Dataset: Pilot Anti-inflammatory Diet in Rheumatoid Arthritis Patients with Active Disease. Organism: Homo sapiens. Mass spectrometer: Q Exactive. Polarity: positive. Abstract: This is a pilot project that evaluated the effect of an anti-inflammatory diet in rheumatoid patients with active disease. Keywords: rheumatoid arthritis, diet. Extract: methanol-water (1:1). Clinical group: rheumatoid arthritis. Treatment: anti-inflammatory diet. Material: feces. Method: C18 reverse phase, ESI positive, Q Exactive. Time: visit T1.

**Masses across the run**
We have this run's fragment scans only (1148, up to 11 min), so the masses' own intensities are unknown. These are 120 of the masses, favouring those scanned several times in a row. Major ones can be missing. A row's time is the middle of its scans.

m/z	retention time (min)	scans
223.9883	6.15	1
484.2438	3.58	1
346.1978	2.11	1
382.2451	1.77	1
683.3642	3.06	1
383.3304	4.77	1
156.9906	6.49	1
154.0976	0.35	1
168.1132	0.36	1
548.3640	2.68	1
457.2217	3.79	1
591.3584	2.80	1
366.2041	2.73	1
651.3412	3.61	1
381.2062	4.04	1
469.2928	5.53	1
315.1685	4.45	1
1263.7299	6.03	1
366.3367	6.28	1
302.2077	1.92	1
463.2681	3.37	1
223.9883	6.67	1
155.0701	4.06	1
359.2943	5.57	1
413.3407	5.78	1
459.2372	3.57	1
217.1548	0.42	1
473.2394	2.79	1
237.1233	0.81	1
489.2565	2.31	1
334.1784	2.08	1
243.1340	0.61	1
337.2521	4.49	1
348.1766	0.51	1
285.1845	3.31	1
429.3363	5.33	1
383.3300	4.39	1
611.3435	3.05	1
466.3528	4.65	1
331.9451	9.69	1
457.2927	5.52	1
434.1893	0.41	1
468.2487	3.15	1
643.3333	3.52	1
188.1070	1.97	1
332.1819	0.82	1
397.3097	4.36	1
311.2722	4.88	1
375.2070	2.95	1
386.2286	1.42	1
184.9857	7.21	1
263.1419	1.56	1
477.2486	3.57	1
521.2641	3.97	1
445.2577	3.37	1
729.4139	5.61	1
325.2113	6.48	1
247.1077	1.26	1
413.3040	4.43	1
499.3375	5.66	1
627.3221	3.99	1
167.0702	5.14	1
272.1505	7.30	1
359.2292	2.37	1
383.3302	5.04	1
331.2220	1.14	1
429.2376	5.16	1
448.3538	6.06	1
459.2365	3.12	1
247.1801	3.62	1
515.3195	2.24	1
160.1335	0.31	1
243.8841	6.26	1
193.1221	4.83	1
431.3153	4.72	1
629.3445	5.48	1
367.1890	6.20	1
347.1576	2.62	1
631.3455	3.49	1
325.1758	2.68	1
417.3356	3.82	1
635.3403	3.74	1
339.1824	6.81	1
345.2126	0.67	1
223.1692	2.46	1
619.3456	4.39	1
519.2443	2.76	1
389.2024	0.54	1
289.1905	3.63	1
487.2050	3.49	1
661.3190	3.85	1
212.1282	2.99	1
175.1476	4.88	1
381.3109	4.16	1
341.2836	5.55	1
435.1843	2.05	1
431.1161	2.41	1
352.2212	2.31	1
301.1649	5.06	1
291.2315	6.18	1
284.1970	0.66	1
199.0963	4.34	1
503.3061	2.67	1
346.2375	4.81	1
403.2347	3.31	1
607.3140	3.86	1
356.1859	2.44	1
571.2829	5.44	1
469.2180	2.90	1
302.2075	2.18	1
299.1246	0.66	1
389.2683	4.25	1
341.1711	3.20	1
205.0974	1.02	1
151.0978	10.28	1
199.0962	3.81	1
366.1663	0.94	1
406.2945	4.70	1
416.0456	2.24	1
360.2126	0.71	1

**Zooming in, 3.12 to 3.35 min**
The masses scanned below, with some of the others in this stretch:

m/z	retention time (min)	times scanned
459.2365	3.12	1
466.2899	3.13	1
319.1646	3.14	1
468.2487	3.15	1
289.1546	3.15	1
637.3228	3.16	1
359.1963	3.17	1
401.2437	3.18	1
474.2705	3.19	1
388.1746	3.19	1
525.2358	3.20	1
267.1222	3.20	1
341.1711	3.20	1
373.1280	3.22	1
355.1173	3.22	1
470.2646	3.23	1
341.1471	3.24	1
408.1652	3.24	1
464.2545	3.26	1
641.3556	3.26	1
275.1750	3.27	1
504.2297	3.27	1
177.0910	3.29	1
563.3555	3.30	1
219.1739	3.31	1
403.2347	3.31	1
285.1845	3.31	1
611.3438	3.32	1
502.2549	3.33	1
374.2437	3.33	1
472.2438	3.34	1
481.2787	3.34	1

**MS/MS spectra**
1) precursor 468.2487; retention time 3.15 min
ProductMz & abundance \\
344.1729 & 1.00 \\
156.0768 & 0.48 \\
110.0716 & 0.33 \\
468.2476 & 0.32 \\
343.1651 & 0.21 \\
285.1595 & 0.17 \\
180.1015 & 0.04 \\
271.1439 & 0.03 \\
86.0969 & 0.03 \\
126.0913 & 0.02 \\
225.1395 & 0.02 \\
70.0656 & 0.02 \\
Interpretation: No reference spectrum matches. Formula candidates: C26H34N3O5+, score 0.72. The first would be C26H33N3O5 as [M+H]+. Under C26H34N3O5+: assigned ions: 343.1651 C19H23N2O4+, 285.1595 C17H21N2O2+, 156.0768 C6H10N3O2+, 110.0716 C5H8N3+.

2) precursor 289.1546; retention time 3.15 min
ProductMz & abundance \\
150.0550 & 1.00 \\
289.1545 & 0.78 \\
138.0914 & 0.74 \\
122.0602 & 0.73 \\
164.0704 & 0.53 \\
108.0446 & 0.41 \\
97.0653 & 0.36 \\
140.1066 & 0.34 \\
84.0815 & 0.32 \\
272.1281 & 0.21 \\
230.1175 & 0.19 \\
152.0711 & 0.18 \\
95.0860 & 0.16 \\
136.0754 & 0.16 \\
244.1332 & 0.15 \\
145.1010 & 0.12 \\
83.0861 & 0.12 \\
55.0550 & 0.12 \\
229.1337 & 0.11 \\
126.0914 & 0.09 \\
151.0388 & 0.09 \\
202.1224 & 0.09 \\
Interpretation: Ion formula C16H21N2O3+; adduct and structure open. Estimated probability 0.99.
Peak formulas, by exact mass: 289.1545 precursor; 272.1281 C16H18NO3+ (loss of NH3); 244.1332 C15H18NO2+ (loss of CH3NO); 230.1175 C14H16NO2+ (loss of C2H5NO); 229.1337 C14H17N2O+ (loss of C2H4O2); 202.1224 C13H16NO+ (loss of C3H5NO2); 164.0704 C9H10NO2+ (loss of C7H11NO); 152.0711 C8H10NO2+ (loss of C8H11NO); 151.0388 C8H7O3+ (loss of C8H14N2); 150.0550 C8H8NO2+ (loss of C8H13NO); 145.1010 C11H13+ (loss of C5H8N2O3); 140.1066 C8H14NO+ (loss of C8H7NO2); 138.0914 C8H12NO+ (loss of C8H9NO2); 136.0754 C8H10NO+ (loss of C8H11NO2); 126.0914 C7H12NO+ (loss of C9H9NO2); 122.0602 C7H8NO+ (loss of C9H13NO2); 108.0446 C6H6NO+ (loss of C10H15NO2); 97.0653 C6H9O+ (loss of C10H12N2O2); 95.0860 C7H11+ (loss of C9H10N2O3); 84.0815 C5H10N+; 83.0861 C6H11+; 55.0550 C4H7+

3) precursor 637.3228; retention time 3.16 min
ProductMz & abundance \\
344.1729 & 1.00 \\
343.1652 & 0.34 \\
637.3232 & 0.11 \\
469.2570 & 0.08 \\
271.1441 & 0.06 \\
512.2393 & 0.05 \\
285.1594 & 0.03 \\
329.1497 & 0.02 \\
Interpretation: Ion C34H45N4O8+, likely [2M+H]+ of C17H22N2O4; structure open. Another ion of the same compound would help confirm this. Estimated probability 0.84.
Peak formulas, by exact mass: 637.3232 precursor; 512.2393 C27H34N3O7+ (loss of C7H11NO); 469.2570 C23H37N2O8+ (loss of C11H8N2); 344.1729 C19H24N2O4+•; 343.1652 C19H23N2O4+; 271.1441 C16H19N2O2+

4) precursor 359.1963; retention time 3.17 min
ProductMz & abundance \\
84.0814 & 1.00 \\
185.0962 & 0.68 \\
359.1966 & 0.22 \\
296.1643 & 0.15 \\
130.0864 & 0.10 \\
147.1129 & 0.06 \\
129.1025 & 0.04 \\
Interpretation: Ion C20H27N2O4+, likely [M+H]+ of C20H26N2O4; structure open. Estimated probability 0.97.
Structure candidates for C20H26N2O4 [M+H]+, most likely first: COc1ccc2cc(C(C)C(=O)NC(CCCCN)C(=O)O)ccc2c1, p=21%; COc1ccc2cc(C(C)C(=O)NCCCCC(N)C(=O)O)ccc2c1, p=14%; other, p=65%
Peak formulas, by exact mass: 359.1966 precursor; 296.1643 C19H22NO2+ (loss of CH5NO2); 185.0962 C13H13O+ (loss of C7H14N2O3); 147.1129 C6H15N2O2+; 130.0864 C6H12NO2+; 129.1025 C6H13N2O+; 84.0814 C5H10N+

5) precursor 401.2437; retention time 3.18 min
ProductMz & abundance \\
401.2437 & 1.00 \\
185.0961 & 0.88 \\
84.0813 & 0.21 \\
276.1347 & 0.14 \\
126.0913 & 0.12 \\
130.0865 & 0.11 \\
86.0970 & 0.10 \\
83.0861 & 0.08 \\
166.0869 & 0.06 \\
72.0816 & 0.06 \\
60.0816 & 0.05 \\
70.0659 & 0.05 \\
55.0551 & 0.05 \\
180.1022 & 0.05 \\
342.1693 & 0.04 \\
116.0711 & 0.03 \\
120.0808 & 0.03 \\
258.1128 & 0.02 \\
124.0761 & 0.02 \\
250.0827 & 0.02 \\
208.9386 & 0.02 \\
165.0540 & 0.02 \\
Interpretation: Ion formula probably C23H33N2O4+. Estimated probability 0.54. Likely class: Naphthalenes.
Peak formulas, by exact mass: 401.2437 precursor; 342.1693 C20H24NO4+ (loss of C3H9N); 185.0961 C13H13O+; 180.1022 C10H14NO2+; 166.0869 C9H12NO2+; 130.0865 C6H12NO2+; 126.0913 C7H12NO+; 86.0970 C5H12N+; 84.0813 C5H10N+; 83.0861 C6H11+; 72.0816 C4H10N+; 70.0659 C4H8N+; 60.0816 C3H10N+; 55.0551 C4H7+

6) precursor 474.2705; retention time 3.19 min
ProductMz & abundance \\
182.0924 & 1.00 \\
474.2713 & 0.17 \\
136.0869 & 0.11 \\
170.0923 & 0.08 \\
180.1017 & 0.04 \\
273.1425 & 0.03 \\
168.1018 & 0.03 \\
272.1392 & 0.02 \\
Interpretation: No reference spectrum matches. Formula candidates: C24H36N5O5+, score 0.16. Fragments with one fitting formula: 170.0923 C7H12N3O2+, 136.0869 C7H10N3+.

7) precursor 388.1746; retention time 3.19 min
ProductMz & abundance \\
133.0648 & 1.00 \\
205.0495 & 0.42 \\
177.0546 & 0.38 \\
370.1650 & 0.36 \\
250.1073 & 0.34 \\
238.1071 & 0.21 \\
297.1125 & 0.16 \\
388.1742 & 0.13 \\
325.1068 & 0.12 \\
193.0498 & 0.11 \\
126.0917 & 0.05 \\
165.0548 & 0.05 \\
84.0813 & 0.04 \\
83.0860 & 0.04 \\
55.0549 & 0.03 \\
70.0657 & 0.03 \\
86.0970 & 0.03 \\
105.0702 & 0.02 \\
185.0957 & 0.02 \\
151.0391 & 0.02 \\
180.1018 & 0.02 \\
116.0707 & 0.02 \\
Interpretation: Ion formula probably C21H26NO6+. Estimated probability 0.79.
Peak formulas, by exact mass: 388.1742 precursor; 370.1650 C21H24NO5+ (loss of H2O); 325.1068 C19H17O5+; 297.1125 C18H17O4+ (loss of C3H9NO2); 250.1073 C13H16NO4+ (loss of C8H10O2); 238.1071 C12H16NO4+ (loss of C9H10O2); 205.0495 C11H9O4+ (loss of C10H17NO2); 193.0498 C10H9O4+ (loss of C11H17NO2); 177.0546 C10H9O3+; 165.0548 C9H9O3+; 133.0648 C9H9O+; 126.0917 C7H12NO+

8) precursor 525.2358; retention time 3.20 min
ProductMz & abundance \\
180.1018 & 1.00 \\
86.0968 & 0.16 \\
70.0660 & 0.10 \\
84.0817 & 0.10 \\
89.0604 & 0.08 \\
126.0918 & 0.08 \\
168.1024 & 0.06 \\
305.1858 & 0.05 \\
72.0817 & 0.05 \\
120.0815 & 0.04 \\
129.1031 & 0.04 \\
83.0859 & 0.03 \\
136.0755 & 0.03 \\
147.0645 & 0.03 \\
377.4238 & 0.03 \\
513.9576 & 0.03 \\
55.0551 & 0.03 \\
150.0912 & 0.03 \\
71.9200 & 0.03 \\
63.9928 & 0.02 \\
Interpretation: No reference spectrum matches. Formula: undetermined. Fragments with one fitting formula: 126.0918 C7H12NO+, 89.0604 C4H9O2+, 86.0968 C5H12N+.

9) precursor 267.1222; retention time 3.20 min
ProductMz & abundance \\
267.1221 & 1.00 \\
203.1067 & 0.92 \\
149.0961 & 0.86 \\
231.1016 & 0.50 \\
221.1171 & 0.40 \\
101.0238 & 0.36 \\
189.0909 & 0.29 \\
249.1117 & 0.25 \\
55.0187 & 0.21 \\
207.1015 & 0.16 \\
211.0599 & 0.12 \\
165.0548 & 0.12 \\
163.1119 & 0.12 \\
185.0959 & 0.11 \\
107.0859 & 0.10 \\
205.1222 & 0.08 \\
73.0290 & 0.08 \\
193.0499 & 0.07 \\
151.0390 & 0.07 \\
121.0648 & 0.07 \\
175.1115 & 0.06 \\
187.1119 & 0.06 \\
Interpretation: Ion formula probably C14H19O5+. Estimated probability 0.79.
Peak formulas, by exact mass: 267.1221 precursor; 249.1117 C14H17O4+ (loss of H2O); 231.1016 C14H15O3+ (loss of 2 H2O); 221.1171 C13H17O3+ (loss of CH2O2); 211.0599 C10H11O5+ (loss of C4H8); 207.1015 C12H15O3+ (loss of C2H4O2); 205.1222 C13H17O2+ (loss of CH2O3); 203.1067 C13H15O2+ (loss of CH2O2 + H2O); 193.0499 C10H9O4+ (loss of C4H10O); 189.0909 C12H13O2+ (loss of C2H6O3); 187.1119 C13H15O+ (loss of CH4O4); 185.0959 C13H13O+; 175.1115 C12H15O+ (loss of C2H4O4); 165.0548 C9H9O3+ (loss of C5H10O2); 163.1119 C11H15O+ (loss of C3H4O4); 151.0390 C8H7O3+ (loss of C6H12O2); 149.0961 C10H13O+ (loss of C4H6O4); 121.0648 C8H9O+ (loss of C6H10O4); 107.0859 C8H11+ (loss of C6H8O5); 101.0238 C4H5O3+ (loss of C10H14O2); 73.0290 C3H5O2+ (loss of C11H14O3); 55.0187 C3H3O+

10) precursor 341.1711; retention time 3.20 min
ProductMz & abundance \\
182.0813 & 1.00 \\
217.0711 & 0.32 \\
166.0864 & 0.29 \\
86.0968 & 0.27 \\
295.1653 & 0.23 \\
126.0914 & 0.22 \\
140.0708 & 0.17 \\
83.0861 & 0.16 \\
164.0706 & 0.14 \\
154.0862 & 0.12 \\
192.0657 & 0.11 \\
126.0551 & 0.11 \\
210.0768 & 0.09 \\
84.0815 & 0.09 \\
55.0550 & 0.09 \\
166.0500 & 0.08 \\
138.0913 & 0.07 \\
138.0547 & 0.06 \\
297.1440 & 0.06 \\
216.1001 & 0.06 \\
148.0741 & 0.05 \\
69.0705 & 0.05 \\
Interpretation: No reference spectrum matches. Formula candidates: C16H25N2O6+, score 0.81. The first would be C16H24N2O6 as [M+H]+. Under C16H25N2O6+: assigned product ions: 297.1440 C14H21N2O5+, 295.1653 C15H23N2O4+, 217.0711 C9H13O6+, 210.0768 C10H12NO4+, 192.0657 C10H10NO3+, 182.0813 C9H12NO3+, 166.0864 C9H12NO2+, 166.0500 C8H8NO3+, 164.0706 C9H10NO2+, 154.0862 C8H12NO2+, 140.0708 C7H10NO2+, 138.0913 C8H12NO+, 138.0547 C7H8NO2+, 126.0914 C7H12NO+, 126.0551 C6H8NO2+, 86.0968 C5H12N+, 84.0815 C5H10N+, 83.0861 C6H11+, 69.0705 C5H9+, 55.0550 C4H7+. Precursor loses CH2O2 to 295.1653.

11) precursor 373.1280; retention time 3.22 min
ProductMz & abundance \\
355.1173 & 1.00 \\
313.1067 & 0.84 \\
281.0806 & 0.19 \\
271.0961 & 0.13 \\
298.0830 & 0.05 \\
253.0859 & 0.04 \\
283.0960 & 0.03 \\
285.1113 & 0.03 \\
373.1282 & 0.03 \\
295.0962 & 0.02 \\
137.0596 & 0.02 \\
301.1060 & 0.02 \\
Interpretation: Ion C20H21O7+, likely [M+H]+ of C20H20O7; structure open. Estimated probability 0.88.
Peak formulas, by exact mass: 373.1282 precursor; 355.1173 C20H19O6+ (loss of H2O); 313.1067 C18H17O5+ (loss of C2H4O2); 281.0806 C17H13O4+ (loss of C3H8O3); 271.0961 C16H15O4+ (loss of C4H6O3)

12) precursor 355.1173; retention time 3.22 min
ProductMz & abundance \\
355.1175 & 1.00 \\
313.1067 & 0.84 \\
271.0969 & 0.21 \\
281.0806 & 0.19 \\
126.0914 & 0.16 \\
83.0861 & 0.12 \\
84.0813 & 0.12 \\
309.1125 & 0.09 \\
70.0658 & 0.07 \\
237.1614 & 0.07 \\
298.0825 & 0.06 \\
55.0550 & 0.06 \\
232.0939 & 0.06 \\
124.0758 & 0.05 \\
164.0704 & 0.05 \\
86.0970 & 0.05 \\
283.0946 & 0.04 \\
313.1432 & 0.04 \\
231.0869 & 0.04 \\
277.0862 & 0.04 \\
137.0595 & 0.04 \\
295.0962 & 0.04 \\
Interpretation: Elutes with scan 11, and together they fit one molecule, C20H20O7, as [M+H]+ there and [M+H-H2O]+ here. Without that clue: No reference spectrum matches. Formula candidates: C12H23N2O8S+, score 0.50. Precursor loses C2H2O to 313.1067, CH2O2 to 309.1125. Fragments with one fitting formula: 126.0914 C7H12NO+, 124.0758 C7H10NO+, 86.0970 C5H12N+, 84.0813 C5H10N+, 83.0861 C6H11+, 70.0658 C4H8N+, 55.0550 C4H7+.

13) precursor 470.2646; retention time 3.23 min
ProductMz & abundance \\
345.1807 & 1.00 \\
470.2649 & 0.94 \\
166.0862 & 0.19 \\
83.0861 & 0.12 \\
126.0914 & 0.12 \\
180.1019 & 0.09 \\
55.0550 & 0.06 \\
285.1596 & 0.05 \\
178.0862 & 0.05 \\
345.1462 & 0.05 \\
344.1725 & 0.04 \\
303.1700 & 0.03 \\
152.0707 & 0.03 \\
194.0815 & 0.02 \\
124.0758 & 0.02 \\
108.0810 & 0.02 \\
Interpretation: Ion formula probably C26H36N3O5+. May be an in-source fragment. Estimated probability 0.80.
Peak formulas, by exact mass: 470.2649 precursor; 345.1807 C19H25N2O4+ (loss of C7H11NO); 345.1462 C18H21N2O5+ (loss of C8H15N); 285.1596 C17H21N2O2+ (loss of C9H15NO3); 180.1019 C10H14NO2+; 178.0862 C10H12NO2+; 166.0862 C9H12NO2+; 126.0914 C7H12NO+; 83.0861 C6H11+; 55.0550 C4H7+

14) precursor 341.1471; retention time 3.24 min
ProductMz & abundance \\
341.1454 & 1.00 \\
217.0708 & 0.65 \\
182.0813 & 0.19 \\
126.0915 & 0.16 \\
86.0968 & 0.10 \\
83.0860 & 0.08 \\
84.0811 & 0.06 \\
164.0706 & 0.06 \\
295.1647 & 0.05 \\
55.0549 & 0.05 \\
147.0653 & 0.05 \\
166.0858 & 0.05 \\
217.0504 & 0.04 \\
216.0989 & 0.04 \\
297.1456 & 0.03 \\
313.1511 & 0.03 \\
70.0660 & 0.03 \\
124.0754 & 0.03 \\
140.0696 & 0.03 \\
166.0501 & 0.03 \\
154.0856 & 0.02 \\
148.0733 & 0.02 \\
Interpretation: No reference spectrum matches. Formula: undetermined. Fragments with one fitting formula: 126.0915 C7H12NO+, 86.0968 C5H12N+, 84.0811 C5H10N+, 83.0860 C6H11+, 55.0549 C4H7+.

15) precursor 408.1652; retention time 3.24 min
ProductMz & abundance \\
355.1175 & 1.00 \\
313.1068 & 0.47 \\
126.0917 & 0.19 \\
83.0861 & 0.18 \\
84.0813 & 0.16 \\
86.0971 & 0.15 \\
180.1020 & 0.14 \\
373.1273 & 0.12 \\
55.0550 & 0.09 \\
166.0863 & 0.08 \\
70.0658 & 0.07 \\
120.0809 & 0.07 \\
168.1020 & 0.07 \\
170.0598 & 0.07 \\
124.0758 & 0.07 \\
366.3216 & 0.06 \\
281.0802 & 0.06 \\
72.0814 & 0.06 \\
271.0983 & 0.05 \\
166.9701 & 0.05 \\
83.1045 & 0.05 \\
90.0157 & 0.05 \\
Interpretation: Ion C20H26NO8+, likely [M+NH4]+ of C20H22O8; structure open. Estimated probability 0.75.
Peak formulas, by exact mass: 373.1273 C20H21O7+ (loss of H2O + NH3); 355.1175 C20H19O6+ (loss of 2 H2O + NH3); 313.1068 C18H17O5+; 281.0802 C17H13O4+; 180.1020 C10H14NO2+; 170.0598 C11H8NO+; 168.1020 C9H14NO2+; 166.0863 C9H12NO2+; 83.0861 C6H11+; 55.0550 C4H7+

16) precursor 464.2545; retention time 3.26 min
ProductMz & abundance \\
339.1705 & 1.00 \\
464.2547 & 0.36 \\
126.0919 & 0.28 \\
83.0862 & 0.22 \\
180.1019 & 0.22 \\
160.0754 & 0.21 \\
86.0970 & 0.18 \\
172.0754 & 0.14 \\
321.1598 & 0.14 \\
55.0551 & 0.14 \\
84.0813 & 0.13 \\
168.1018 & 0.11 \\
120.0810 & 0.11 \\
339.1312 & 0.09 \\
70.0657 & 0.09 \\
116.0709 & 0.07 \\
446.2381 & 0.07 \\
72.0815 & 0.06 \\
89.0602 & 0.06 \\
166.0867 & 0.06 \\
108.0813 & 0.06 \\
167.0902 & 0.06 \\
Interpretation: Ion formula probably C27H34N3O4+. Estimated probability 0.76.
Peak formulas, by exact mass: 464.2547 precursor; 339.1705 C20H23N2O3+ (loss of C7H11NO); 321.1598 C20H21N2O2+ (loss of C7H13NO2); 180.1019 C10H14NO2+; 172.0754 C11H10NO+; 168.1018 C9H14NO2+; 166.0867 C9H12NO2+; 160.0754 C10H10NO+; 126.0919 C7H12NO+; 120.0810 C8H10N+; 116.0709 C5H10NO2+; 108.0813 C7H10N+; 86.0970 C5H12N+; 84.0813 C5H10N+; 83.0862 C6H11+; 72.0815 C4H10N+; 70.0657 C4H8N+; 55.0551 C4H7+

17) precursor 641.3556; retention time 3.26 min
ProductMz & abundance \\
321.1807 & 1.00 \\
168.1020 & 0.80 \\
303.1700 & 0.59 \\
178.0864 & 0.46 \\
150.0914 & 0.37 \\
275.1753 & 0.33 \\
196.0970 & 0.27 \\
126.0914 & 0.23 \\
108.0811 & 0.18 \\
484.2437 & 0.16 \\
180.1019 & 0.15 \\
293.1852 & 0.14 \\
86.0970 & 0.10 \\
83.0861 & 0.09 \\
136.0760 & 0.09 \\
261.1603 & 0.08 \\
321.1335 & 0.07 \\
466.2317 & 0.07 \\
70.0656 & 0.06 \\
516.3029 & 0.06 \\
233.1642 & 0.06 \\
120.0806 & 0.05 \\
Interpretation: The ion at 321.1807 would be the monomer if this is a proton-bound dimer. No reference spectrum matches. Formula: undetermined. Fragments with one fitting formula: 150.0914 C9H12NO+, 136.0760 C8H10NO+, 126.0914 C7H12NO+, 120.0806 C8H10N+, 108.0811 C7H10N+, 86.0970 C5H12N+, 83.0861 C6H11+, 70.0656 C4H8N+.

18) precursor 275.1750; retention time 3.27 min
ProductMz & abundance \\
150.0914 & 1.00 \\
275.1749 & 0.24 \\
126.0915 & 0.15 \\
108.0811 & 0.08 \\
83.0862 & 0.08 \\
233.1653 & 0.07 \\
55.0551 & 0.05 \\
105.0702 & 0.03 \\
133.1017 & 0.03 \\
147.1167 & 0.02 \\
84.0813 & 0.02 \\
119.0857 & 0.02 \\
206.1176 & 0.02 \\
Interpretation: Ion C16H23N2O2+, likely [M+H]+ of C16H22N2O2; structure open. Estimated probability 0.72.
Peak formulas, by exact mass: 275.1749 precursor; 233.1653 C14H21N2O+ (loss of C2H2O); 150.0914 C9H12NO+ (loss of C7H11NO); 126.0915 C7H12NO+ (loss of C9H11NO); 108.0811 C7H10N+ (loss of C9H13NO2); 83.0862 C6H11+ (loss of C10H12N2O2); 55.0551 C4H7+

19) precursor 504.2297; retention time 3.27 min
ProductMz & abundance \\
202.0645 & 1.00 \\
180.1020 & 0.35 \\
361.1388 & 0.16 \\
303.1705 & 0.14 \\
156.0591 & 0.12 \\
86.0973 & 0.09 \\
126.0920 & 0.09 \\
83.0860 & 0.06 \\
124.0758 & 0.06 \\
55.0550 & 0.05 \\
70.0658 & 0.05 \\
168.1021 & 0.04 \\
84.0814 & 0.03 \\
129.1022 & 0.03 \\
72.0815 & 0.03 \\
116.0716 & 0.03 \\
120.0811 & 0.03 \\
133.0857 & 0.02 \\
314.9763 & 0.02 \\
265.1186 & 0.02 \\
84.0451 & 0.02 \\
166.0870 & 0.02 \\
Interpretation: Ion formula probably C20H34N5O10+. This spectrum alone may not be enough to confirm it. Estimated probability 0.59.
Peak formulas, by exact mass: 361.1388 C18H21N2O6+; 303.1705 C17H23N2O3+; 202.0645 C15H8N+; 180.1020 C10H14NO2+; 126.0920 C7H12NO+; 124.0758 C7H10NO+; 86.0973 C5H12N+; 83.0860 C6H11+; 70.0658 C4H8N+; 55.0550 C4H7+

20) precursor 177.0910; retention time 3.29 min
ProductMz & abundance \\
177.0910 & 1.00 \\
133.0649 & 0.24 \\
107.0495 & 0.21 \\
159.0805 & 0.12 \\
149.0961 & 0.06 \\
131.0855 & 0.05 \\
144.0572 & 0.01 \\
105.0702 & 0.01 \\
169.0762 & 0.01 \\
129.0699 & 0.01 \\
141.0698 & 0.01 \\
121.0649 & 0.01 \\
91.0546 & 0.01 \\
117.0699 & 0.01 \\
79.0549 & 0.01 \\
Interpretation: Ion formula C11H13O2+; adduct and structure open. Estimated probability 1.00.
Peak formulas, by exact mass: 177.0910 precursor; 159.0805 C11H11O+ (loss of H2O); 149.0961 C10H13O+ (loss of CO); 133.0649 C9H9O+ (loss of C2H4O); 131.0855 C10H11+ (loss of CH2O2); 107.0495 C7H7O+ (loss of C4H6O); 105.0702 C8H9+ (loss of C3H4O2)

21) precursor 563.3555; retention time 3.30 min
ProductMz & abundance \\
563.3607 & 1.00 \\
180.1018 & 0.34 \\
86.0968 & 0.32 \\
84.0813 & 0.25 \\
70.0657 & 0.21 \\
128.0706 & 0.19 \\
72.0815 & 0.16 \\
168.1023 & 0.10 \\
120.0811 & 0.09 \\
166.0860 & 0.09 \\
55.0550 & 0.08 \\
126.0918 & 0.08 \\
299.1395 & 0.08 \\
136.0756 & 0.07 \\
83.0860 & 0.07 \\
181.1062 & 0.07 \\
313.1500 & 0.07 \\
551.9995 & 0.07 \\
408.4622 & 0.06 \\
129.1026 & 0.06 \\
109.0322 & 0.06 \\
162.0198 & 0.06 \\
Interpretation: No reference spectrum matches. Formula: undetermined. Fragments with one fitting formula: 129.1026 C6H13N2O+, 128.0706 C6H10NO2+, 126.0918 C7H12NO+, 120.0811 C8H10N+, 86.0968 C5H12N+, 84.0813 C5H10N+, 83.0860 C6H11+, 72.0815 C4H10N+, 70.0657 C4H8N+, 55.0550 C4H7+.

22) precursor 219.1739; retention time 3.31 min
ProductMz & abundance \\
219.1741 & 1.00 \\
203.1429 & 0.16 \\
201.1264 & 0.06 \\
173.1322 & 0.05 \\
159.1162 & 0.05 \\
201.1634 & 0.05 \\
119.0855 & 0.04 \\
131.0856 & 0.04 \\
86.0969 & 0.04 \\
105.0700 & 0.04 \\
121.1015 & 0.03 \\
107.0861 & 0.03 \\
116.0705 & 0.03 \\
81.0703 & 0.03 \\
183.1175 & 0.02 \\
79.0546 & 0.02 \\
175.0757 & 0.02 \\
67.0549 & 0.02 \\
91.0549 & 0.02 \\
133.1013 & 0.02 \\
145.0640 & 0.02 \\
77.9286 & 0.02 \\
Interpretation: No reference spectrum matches. Formula: undetermined. Precursor loses H2O to 201.1634, C2H6O to 173.1322. Fragments with one fitting formula: 173.1322 C13H17+, 133.1013 C10H13+, 131.0856 C10H11+, 121.1015 C9H13+, 119.0855 C9H11+, 107.0861 C8H11+, 105.0700 C8H9+, 91.0549 C7H7+, 81.0703 C6H9+, 79.0546 C6H7+, 67.0549 C5H7+.

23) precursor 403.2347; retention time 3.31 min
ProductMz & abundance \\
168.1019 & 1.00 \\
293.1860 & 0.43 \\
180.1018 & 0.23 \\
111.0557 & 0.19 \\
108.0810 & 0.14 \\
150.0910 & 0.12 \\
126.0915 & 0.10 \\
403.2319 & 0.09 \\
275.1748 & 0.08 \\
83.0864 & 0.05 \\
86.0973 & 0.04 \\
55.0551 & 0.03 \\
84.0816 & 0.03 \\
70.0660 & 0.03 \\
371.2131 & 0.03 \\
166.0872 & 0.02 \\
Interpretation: Ion formula probably C21H31N4O4+. Estimated probability 0.60.
Peak formulas, by exact mass: 403.2319 precursor; 293.1860 C16H25N2O3+ (loss of C5H6N2O); 275.1748 C16H23N2O2+ (loss of C5H8N2O2); 180.1018 C10H14NO2+; 168.1019 C9H14NO2+; 150.0910 C9H12NO+; 126.0915 C7H12NO+; 111.0557 C5H7N2O+; 108.0810 C7H10N+; 86.0973 C5H12N+; 83.0864 C6H11+

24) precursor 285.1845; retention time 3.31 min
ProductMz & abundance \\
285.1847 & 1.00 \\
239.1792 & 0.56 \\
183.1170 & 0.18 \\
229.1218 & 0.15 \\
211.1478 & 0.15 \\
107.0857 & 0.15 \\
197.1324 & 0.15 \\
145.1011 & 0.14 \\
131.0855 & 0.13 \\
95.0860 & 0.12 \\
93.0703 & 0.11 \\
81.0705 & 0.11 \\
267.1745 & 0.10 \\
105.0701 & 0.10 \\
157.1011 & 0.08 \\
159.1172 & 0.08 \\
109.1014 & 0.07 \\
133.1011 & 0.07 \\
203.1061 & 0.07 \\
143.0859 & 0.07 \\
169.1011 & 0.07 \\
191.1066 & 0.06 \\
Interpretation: Ion formula C19H25O2+; adduct and structure open. Estimated probability 1.00.
Peak formulas, by exact mass: 285.1847 precursor; 267.1745 C19H23O+ (loss of H2O); 239.1792 C18H23+ (loss of CH2O2); 229.1218 C15H17O2+ (loss of C4H8); 211.1478 C16H19+ (loss of C3H6O2); 203.1061 C13H15O2+ (loss of C6H10); 197.1324 C15H17+ (loss of C4H8O2); 191.1066 C12H15O2+ (loss of C7H10); 183.1170 C14H15+ (loss of C5H10O2); 169.1011 C13H13+ (loss of C6H12O2); 159.1172 C12H15+ (loss of C7H10O2); 157.1011 C12H13+ (loss of C7H12O2); 145.1011 C11H13+ (loss of C8H12O2); 143.0859 C11H11+ (loss of C8H14O2); 133.1011 C10H13+ (loss of C9H12O2); 131.0855 C10H11+ (loss of C9H14O2); 109.1014 C8H13+ (loss of C11H12O2); 107.0857 C8H11+ (loss of C11H14O2); 105.0701 C8H9+ (loss of C11H16O2); 95.0860 C7H11+ (loss of C12H14O2); 93.0703 C7H9+ (loss of C12H16O2); 81.0705 C6H9+

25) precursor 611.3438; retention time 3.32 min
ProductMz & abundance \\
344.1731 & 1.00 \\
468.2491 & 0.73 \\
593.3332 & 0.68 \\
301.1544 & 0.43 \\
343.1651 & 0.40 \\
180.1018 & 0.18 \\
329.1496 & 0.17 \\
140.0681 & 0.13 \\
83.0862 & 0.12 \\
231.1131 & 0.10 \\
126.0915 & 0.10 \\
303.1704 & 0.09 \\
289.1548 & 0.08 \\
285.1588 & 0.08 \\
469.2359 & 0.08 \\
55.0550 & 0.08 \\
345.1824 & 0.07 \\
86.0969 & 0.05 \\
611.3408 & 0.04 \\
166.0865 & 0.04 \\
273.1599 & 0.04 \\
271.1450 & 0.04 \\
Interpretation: Ion formula probably C33H47N4O7+. Estimated probability 0.56.
Peak formulas, by exact mass: 611.3408 precursor; 593.3332 C33H45N4O6+ (loss of H2O); 469.2359 C26H33N2O6+ (loss of C7H14N2O); 468.2491 C26H34N3O5+ (loss of C7H13NO2); 345.1824 C19H25N2O4+; 344.1731 C19H24N2O4+•; 343.1651 C19H23N2O4+; 329.1496 C18H21N2O4+; 303.1704 C17H23N2O3+; 301.1544 C17H21N2O3+; 289.1548 C16H21N2O3+; 231.1131 C13H15N2O2+; 180.1018 C10H14NO2+; 166.0865 C9H12NO2+; 126.0915 C7H12NO+; 86.0969 C5H12N+; 83.0862 C6H11+; 55.0550 C4H7+

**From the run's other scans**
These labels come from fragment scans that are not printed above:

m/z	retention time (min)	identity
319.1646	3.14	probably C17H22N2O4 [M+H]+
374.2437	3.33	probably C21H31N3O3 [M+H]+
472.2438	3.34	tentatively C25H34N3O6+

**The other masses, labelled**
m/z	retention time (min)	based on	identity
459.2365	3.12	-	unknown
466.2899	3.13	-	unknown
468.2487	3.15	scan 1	unknown
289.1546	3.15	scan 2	C16H21N2O3+
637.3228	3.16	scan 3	probably C17H22N2O4 [2M+H]+
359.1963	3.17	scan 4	probably C20H26N2O4 [M+H]+
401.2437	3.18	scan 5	tentatively C23H33N2O4+
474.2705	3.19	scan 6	unknown
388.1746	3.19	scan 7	tentatively C21H26NO6+
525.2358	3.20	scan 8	unknown
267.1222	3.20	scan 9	tentatively C14H19O5+
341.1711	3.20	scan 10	unknown
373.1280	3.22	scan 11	probably C20H20O7 [M+H]+
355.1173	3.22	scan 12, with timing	probably [M+H-H2O]+ of the molecule that gives 373.1280 (C20H20O7)
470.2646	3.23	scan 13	tentatively C26H36N3O5+
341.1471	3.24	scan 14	unknown
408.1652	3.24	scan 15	probably C20H22O8 [M+NH4]+
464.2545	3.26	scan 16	tentatively C27H34N3O4+
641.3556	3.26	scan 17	unknown
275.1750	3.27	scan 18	probably C16H22N2O2 [M+H]+
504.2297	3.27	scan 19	tentatively C20H34N5O10+
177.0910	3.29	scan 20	C11H13O2+
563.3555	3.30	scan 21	unknown
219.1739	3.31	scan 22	unknown
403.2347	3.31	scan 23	tentatively C21H31N4O4+
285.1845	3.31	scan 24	C19H25O2+
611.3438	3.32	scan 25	tentatively C33H47N4O7+
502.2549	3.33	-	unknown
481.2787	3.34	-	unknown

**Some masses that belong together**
- At 3.22 min, 2 masses probably come from one molecule, C20H20O7: 373.1280 [M+H]+ and 355.1173 [M+H-H2O]+.